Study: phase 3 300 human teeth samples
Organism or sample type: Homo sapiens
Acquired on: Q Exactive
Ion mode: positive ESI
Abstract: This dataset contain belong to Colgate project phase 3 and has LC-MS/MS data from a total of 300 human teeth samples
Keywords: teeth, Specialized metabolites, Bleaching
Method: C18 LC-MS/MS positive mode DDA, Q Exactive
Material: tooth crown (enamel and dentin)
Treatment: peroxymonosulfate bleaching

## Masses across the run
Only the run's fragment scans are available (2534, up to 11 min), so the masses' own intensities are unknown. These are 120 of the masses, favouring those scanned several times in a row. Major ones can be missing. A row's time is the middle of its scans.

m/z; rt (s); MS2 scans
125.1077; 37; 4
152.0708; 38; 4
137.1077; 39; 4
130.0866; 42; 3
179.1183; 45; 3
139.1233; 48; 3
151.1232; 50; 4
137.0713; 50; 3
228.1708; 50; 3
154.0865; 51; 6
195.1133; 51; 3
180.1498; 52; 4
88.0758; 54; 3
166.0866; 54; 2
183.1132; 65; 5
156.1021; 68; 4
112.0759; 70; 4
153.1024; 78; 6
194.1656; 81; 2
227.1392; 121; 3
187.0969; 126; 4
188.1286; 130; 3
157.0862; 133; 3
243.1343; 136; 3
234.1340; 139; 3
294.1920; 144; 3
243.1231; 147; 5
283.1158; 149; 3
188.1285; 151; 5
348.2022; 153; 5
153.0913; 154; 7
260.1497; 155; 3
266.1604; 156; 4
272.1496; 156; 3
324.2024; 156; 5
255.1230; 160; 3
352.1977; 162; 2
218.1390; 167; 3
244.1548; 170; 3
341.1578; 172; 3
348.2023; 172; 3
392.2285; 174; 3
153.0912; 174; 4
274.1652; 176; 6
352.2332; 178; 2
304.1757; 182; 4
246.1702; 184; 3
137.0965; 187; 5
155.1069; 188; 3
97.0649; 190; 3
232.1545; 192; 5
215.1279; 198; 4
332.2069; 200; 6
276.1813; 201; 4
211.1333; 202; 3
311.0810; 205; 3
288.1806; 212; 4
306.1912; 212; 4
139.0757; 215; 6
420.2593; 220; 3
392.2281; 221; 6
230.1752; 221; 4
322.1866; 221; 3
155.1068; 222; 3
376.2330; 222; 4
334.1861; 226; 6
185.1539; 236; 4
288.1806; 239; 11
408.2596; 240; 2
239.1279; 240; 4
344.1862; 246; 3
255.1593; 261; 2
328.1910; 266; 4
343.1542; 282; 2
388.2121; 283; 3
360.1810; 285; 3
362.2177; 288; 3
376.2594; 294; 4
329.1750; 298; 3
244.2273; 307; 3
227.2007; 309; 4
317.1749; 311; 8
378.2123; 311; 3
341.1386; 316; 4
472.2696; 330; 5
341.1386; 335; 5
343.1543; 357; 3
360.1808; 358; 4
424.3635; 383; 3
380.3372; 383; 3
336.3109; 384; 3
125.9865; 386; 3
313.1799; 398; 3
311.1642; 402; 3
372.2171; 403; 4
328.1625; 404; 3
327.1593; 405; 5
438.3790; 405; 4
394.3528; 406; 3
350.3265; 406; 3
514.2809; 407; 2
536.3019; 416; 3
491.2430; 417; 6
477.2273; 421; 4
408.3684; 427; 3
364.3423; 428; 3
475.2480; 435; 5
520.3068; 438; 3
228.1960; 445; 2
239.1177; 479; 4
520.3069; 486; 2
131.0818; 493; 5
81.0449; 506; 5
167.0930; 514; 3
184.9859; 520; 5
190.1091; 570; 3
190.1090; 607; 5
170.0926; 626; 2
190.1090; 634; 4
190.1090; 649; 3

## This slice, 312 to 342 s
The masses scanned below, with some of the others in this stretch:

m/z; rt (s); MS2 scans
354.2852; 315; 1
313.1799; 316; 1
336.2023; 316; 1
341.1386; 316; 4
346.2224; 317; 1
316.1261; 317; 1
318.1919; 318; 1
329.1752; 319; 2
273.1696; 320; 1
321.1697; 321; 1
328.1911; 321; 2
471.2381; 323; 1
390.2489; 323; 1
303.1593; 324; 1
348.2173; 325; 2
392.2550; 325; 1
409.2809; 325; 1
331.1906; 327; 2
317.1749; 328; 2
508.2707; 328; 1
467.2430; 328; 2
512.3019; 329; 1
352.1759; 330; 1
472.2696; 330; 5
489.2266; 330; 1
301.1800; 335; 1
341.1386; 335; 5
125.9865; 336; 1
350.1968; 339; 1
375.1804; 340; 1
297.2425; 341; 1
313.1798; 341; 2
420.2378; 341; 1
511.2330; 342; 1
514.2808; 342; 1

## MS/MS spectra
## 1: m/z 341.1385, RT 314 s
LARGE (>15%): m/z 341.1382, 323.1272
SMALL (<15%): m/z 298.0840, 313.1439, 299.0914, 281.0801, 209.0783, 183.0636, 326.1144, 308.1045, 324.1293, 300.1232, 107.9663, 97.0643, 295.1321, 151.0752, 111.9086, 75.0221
C20H21O5+; most likely C20H20O5 as [M+H]+. No structure assigned. Estimated probability 0.86.
Annotated peaks: 97.0643: C6H9O+; 151.0752: C9H11O2+; 298.0840: C17H14O5+•; 299.0914: C17H15O5+ loss of C3H6; 308.1045: C19H16O4+•; 313.1439: C19H21O4+ loss of CO; 326.1144: C19H18O5+•; 341.1382: precursor

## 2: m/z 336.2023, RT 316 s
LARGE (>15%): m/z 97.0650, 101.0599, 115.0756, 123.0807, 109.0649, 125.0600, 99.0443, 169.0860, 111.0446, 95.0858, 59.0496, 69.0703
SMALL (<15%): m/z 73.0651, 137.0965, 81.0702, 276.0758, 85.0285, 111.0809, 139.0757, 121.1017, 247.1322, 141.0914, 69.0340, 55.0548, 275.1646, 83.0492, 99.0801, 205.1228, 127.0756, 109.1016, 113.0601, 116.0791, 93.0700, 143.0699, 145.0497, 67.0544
C15H30NO7+; most likely C15H26O7 as [M+NH4]+. No structure assigned. Estimated probability 0.87.
Annotated peaks: 55.0548: C4H7+; 59.0496: C3H7O+; 67.0544: C5H7+; 69.0340: C4H5O+; 69.0703: C5H9+; 73.0651: C4H9O+; 81.0702: C6H9+; 83.0492: C5H7O+; 85.0285: C4H5O2+; 93.0700: C7H9+; 95.0858: C7H11+; 97.0650: C6H9O+; 99.0443: C5H7O2+; 99.0801: C6H11O+; 101.0599: C5H9O2+; 109.0649: C7H9O+; 109.1016: C8H13+; 111.0446: C6H7O2+; 111.0809: C7H11O+; 113.0601: C6H9O2+; 115.0756: C6H11O2+; 121.1017: C9H13+; 125.0600: C7H9O2+; 127.0756: C7H11O2+; 137.0965: C9H13O+; 139.0757: C8H11O2+; 141.0914: C8H13O2+; 143.0699: C7H11O3+; 145.0497: C6H9O4+; 169.0860: C9H13O3+; 205.1228: C13H17O2+

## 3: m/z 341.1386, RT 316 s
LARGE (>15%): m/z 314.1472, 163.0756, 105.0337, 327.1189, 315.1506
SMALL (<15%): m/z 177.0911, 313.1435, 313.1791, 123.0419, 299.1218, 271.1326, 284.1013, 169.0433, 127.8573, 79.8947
Tentative composition C20H21O5+. A better scan would help confirm this. Some main peaks are unassigned, so the spectrum may be mixed.

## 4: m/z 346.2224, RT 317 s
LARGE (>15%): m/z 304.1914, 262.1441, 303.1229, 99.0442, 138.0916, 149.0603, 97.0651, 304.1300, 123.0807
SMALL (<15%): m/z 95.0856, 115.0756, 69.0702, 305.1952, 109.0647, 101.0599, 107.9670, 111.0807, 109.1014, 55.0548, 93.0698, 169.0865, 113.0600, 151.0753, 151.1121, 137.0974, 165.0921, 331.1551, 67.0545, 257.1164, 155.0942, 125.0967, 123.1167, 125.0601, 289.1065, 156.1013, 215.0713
Tentative composition C17H32NO6+. Estimated probability 0.54.
Annotated peaks: 55.0548: C4H7+; 67.0545: C5H7+; 69.0702: C5H9+; 93.0698: C7H9+; 95.0856: C7H11+; 97.0651: C6H9O+; 99.0442: C5H7O2+; 101.0599: C5H9O2+; 109.0647: C7H9O+; 109.1014: C8H13+; 111.0807: C7H11O+; 113.0600: C6H9O2+; 115.0756: C6H11O2+; 123.1167: C9H15+; 125.0601: C7H9O2+; 125.0967: C8H13O+; 137.0974: C9H13O+; 138.0916: C8H12NO+; 149.0603: C9H9O2+; 151.0753: C9H11O2+; 151.1121: C10H15O+; 156.1013: C8H14NO2+; 165.0921: C10H13O2+; 169.0865: C9H13O3+; 262.1441: C15H20NO3+

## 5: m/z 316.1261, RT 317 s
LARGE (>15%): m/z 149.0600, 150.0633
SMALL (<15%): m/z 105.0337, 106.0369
C18H19O5+; most likely C18H18O5 as [M+H]+. No structure assigned. The selected precursor is its M+1 isotope peak. Estimated probability 0.71.

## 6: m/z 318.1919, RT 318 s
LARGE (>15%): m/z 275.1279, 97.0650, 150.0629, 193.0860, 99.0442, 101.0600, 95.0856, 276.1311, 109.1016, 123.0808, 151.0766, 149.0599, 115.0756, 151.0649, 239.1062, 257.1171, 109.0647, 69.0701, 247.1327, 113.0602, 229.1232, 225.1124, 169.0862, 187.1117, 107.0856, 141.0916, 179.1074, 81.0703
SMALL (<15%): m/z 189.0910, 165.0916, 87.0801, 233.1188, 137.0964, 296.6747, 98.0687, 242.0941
C15H28NO6+; most likely C15H24O6 as [M+NH4]+. No structure assigned. A better scan would help confirm this. Estimated probability 0.84.
Annotated peaks: 69.0701: C5H9+; 81.0703: C6H9+; 87.0801: C5H11O+; 95.0856: C7H11+; 97.0650: C6H9O+; 99.0442: C5H7O2+; 101.0600: C5H9O2+; 107.0856: C8H11+; 109.0647: C7H9O+; 109.1016: C8H13+; 113.0602: C6H9O2+; 115.0756: C6H11O2+; 137.0964: C9H13O+; 141.0916: C8H13O2+; 149.0599: C9H9O2+; 151.0766: C9H11O2+; 165.0916: C10H13O2+; 169.0862: C9H13O3+; 187.1117: C13H15O+; 189.0910: C12H13O2+; 225.1124: C12H17O4+; 229.1232: C15H17O2+; 233.1188: C14H17O3+; 247.1327: C15H19O3+

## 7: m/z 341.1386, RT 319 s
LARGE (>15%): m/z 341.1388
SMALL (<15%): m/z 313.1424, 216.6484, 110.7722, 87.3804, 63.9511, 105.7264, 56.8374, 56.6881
The ion is C20H21O5+. A better scan would help confirm this.

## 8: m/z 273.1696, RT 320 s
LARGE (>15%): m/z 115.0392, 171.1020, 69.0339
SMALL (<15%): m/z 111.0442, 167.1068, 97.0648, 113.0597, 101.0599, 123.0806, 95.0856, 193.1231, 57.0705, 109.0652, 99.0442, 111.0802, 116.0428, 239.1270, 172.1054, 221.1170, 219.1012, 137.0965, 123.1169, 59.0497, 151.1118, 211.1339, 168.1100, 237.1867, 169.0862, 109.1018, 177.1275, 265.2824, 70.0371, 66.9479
[M+H]+ of C14H24O5; best candidate, uncertain: dibutyl oxolane-2,5-dicarboxylate, CCCCOC(=O)C1CCC(C(=O)OCCCC)O1. Estimated probability 0.52.
Annotated peaks: 69.0339: C4H5O+; 95.0856: C7H11+; 97.0648: C6H9O+; 101.0599: C5H9O2+; 111.0442: C6H7O2+; 113.0597: C6H9O2+; 115.0392: C5H7O3+; 167.1068: C10H15O2+; 171.1020: C9H15O3+; 193.1231: C12H17O2+
Candidates for C14H24O5 [M+H]+, with the chance of each: 0.52 dibutyl oxolane-2,5-dicarboxylate, CCCCOC(=O)C1CCC(C(=O)OCCCC)O1; 0.06 bis(2-methylpropyl) oxolane-2,5-dicarboxylate, CC(C)COC(=O)C1CCC(C(=O)OCC(C)C)O1; 0.42 something else

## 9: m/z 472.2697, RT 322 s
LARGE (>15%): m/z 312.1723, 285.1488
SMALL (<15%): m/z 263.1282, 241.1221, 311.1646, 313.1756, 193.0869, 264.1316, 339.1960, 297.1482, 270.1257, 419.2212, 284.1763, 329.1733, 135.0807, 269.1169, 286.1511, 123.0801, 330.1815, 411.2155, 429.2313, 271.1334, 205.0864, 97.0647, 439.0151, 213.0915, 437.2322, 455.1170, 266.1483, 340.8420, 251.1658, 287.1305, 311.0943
C27H38NO6+; most likely C27H34O6 as [M+NH4]+. No structure assigned. Estimated probability 0.86.
Annotated peaks: 193.0869: C11H13O3+; 241.1221: C16H17O2+; 263.1282: C15H19O4+; 285.1488: C18H21O3+; 297.1482: C19H21O3+; 311.1646: C20H23O3+; 312.1723: C20H24O3+•; 339.1960: C22H27O3+

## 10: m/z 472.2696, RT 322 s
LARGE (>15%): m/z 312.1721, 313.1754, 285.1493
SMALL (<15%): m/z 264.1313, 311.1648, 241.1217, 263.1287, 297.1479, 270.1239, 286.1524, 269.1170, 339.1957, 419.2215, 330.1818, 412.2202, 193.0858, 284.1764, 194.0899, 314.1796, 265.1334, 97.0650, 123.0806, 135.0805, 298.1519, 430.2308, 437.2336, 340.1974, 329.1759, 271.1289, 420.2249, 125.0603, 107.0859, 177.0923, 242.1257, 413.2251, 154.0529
C27H38NO6+; most likely C27H34O6 as [M+NH4]+. No structure assigned. Estimated probability 0.86.
Annotated peaks: 193.0858: C11H13O3+; 263.1287: C15H19O4+; 269.1170: C17H17O3+; 285.1493: C18H21O3+; 311.1648: C20H23O3+; 312.1721: C20H24O3+•; 339.1957: C22H27O3+; 419.2215: C27H31O4+ loss of 2 H2O + NH3

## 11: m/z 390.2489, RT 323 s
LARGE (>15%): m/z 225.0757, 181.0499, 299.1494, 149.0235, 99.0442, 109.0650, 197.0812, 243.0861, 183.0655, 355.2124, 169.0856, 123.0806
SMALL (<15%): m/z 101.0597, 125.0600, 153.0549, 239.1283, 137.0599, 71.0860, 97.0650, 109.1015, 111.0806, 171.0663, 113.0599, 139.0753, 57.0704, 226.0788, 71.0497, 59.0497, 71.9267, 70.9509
Tentative composition C19H36NO7+. A better scan would help confirm this. Estimated probability 0.79.
Annotated peaks: 57.0704: C4H9+; 59.0497: C3H7O+; 71.0497: C4H7O+; 71.0860: C5H11+; 97.0650: C6H9O+; 99.0442: C5H7O2+; 101.0597: C5H9O2+; 109.0650: C7H9O+; 109.1015: C8H13+; 111.0806: C7H11O+; 113.0599: C6H9O2+; 125.0600: C7H9O2+; 137.0599: C8H9O2+; 139.0753: C8H11O2+; 149.0235: C8H5O3+; 153.0549: C8H9O3+; 169.0856: C9H13O3+; 171.0663: C8H11O4+; 181.0499: C9H9O4+; 183.0655: C9H11O4+; 197.0812: C10H13O4+; 355.2124: C19H31O6+ loss of H2O + NH3

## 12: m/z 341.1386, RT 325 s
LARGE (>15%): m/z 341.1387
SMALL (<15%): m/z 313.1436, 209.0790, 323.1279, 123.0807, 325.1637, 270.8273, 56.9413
Tentative composition C20H21O5+. Estimated probability 0.54.
Annotated peaks: 313.1436: C19H21O4+ loss of CO; 323.1279: C20H19O4+ loss of H2O; 341.1387: precursor

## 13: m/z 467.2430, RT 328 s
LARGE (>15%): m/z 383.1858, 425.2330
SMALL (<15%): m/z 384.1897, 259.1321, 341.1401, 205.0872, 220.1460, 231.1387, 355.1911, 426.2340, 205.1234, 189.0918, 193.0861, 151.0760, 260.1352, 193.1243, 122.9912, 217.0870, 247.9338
Tentative composition C28H35O6+. Estimated probability 0.84.
Annotated peaks: 205.0872: C12H13O3+; 231.1387: C15H19O2+; 341.1401: C20H21O5+; 355.1911: C22H27O4+; 383.1858: C23H27O5+ loss of C5H8O; 425.2330: C26H33O5+ loss of C2H2O

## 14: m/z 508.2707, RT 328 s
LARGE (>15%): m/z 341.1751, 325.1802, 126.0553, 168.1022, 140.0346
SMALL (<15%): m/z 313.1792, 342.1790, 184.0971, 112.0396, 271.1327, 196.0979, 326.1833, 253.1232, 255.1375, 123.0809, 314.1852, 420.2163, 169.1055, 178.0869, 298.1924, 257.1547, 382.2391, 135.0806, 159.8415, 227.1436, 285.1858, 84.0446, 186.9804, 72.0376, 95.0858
Tentative composition C30H38NO6+. This ion alone may not settle the call. Estimated probability 0.77.
Annotated peaks: 112.0396: C5H6NO2+; 126.0553: C6H8NO2+; 140.0346: C6H6NO3+; 168.1022: C9H14NO2+; 184.0971: C9H14NO3+; 196.0979: C10H14NO3+; 271.1327: C17H19O3+; 325.1802: C21H25O3+; 341.1751: C21H25O4+

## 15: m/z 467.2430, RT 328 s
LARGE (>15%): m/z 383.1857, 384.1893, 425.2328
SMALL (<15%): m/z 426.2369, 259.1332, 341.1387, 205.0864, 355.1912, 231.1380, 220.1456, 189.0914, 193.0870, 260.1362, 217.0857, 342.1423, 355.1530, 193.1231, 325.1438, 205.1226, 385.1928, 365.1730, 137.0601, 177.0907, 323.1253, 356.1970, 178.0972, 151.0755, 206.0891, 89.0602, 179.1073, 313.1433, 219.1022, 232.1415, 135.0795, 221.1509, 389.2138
Tentative composition C28H35O6+. Estimated probability 0.84.
Annotated peaks: 189.0914: C12H13O2+; 193.0870: C11H13O3+; 205.0864: C12H13O3+; 231.1380: C15H19O2+; 259.1332: C16H19O3+; 341.1387: C20H21O5+; 355.1912: C22H27O4+; 383.1857: C23H27O5+ loss of C5H8O; 425.2328: C26H33O5+ loss of C2H2O

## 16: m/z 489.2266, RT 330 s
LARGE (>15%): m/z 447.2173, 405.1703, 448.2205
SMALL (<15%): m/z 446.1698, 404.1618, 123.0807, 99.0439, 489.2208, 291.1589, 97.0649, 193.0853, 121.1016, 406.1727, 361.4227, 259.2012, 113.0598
Tentative composition C28H34NaO6+. This ion alone may not settle the call. Estimated probability 0.75.
Annotated peaks: 97.0649: C6H9O+; 99.0439: C5H7O2+; 291.1589: C17H23O4+; 405.1703: C25H25O5+; 446.1698: C25H27NaO6+•; 447.2173: C28H31O5+; 489.2208: precursor

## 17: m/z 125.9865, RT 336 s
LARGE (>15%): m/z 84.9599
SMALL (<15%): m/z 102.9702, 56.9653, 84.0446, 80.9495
Reads as calcium adduct ion (CaC3H4NO2+). Estimated probability 0.65.

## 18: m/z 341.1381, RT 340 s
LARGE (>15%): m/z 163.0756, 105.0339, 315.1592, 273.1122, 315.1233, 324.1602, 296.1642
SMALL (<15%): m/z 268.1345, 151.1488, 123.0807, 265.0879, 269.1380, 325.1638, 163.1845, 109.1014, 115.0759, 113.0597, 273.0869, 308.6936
Tentative composition C20H21O5+. A better scan would help confirm this. Estimated probability 0.71.
Annotated peaks: 105.0339: C7H5O+; 109.1014: C8H13+; 113.0597: C6H9O2+; 115.0759: C6H11O2+; 163.0756: C10H11O2+; 273.1122: C16H17O4+ loss of C4H4O; 315.1233: C18H19O5+ loss of C2H2

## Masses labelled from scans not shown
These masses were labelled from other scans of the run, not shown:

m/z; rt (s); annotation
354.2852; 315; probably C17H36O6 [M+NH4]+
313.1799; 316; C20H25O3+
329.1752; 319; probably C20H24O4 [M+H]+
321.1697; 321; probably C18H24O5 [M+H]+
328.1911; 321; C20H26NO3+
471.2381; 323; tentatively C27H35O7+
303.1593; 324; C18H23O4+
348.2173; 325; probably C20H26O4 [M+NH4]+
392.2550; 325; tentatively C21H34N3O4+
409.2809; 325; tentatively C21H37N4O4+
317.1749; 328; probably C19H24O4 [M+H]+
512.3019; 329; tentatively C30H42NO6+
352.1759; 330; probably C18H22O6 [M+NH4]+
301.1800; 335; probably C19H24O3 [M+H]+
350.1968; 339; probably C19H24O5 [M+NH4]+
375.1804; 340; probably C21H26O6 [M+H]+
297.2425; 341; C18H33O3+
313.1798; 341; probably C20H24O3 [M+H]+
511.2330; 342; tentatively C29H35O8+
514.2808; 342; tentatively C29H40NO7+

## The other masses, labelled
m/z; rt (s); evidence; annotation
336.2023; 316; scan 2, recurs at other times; probably C15H26O7 [M+NH4]+ (perhaps background, or a peak's tail)
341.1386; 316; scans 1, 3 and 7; probably C20H20O5 [M+H]+
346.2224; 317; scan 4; tentatively C17H32NO6+
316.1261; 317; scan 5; perhaps an isotope peak of C18H19O5+
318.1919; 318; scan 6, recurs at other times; probably C15H24O6 [M+NH4]+ (perhaps background, or a peak's tail)
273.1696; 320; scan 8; tentatively dibutyl oxolane-2,5-dicarboxylate, C14H24O5 [M+H]+
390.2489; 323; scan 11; tentatively C19H36NO7+
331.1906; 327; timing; probably [M+H]+ of the molecule that gives 348.2173 (C20H26O4)
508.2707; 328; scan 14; tentatively C30H38NO6+
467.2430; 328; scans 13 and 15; tentatively C28H35O6+
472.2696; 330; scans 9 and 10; probably C27H34O6 [M+NH4]+
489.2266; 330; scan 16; tentatively C28H34NaO6+
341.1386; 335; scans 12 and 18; tentatively C20H21O5+
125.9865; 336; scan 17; probably a calcium adduct ion
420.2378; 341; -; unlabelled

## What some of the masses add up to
- At 325 s, 2 masses probably come from one molecule, C20H26O4: 348.2173 [M+NH4]+ and 331.1906 [M+H]+.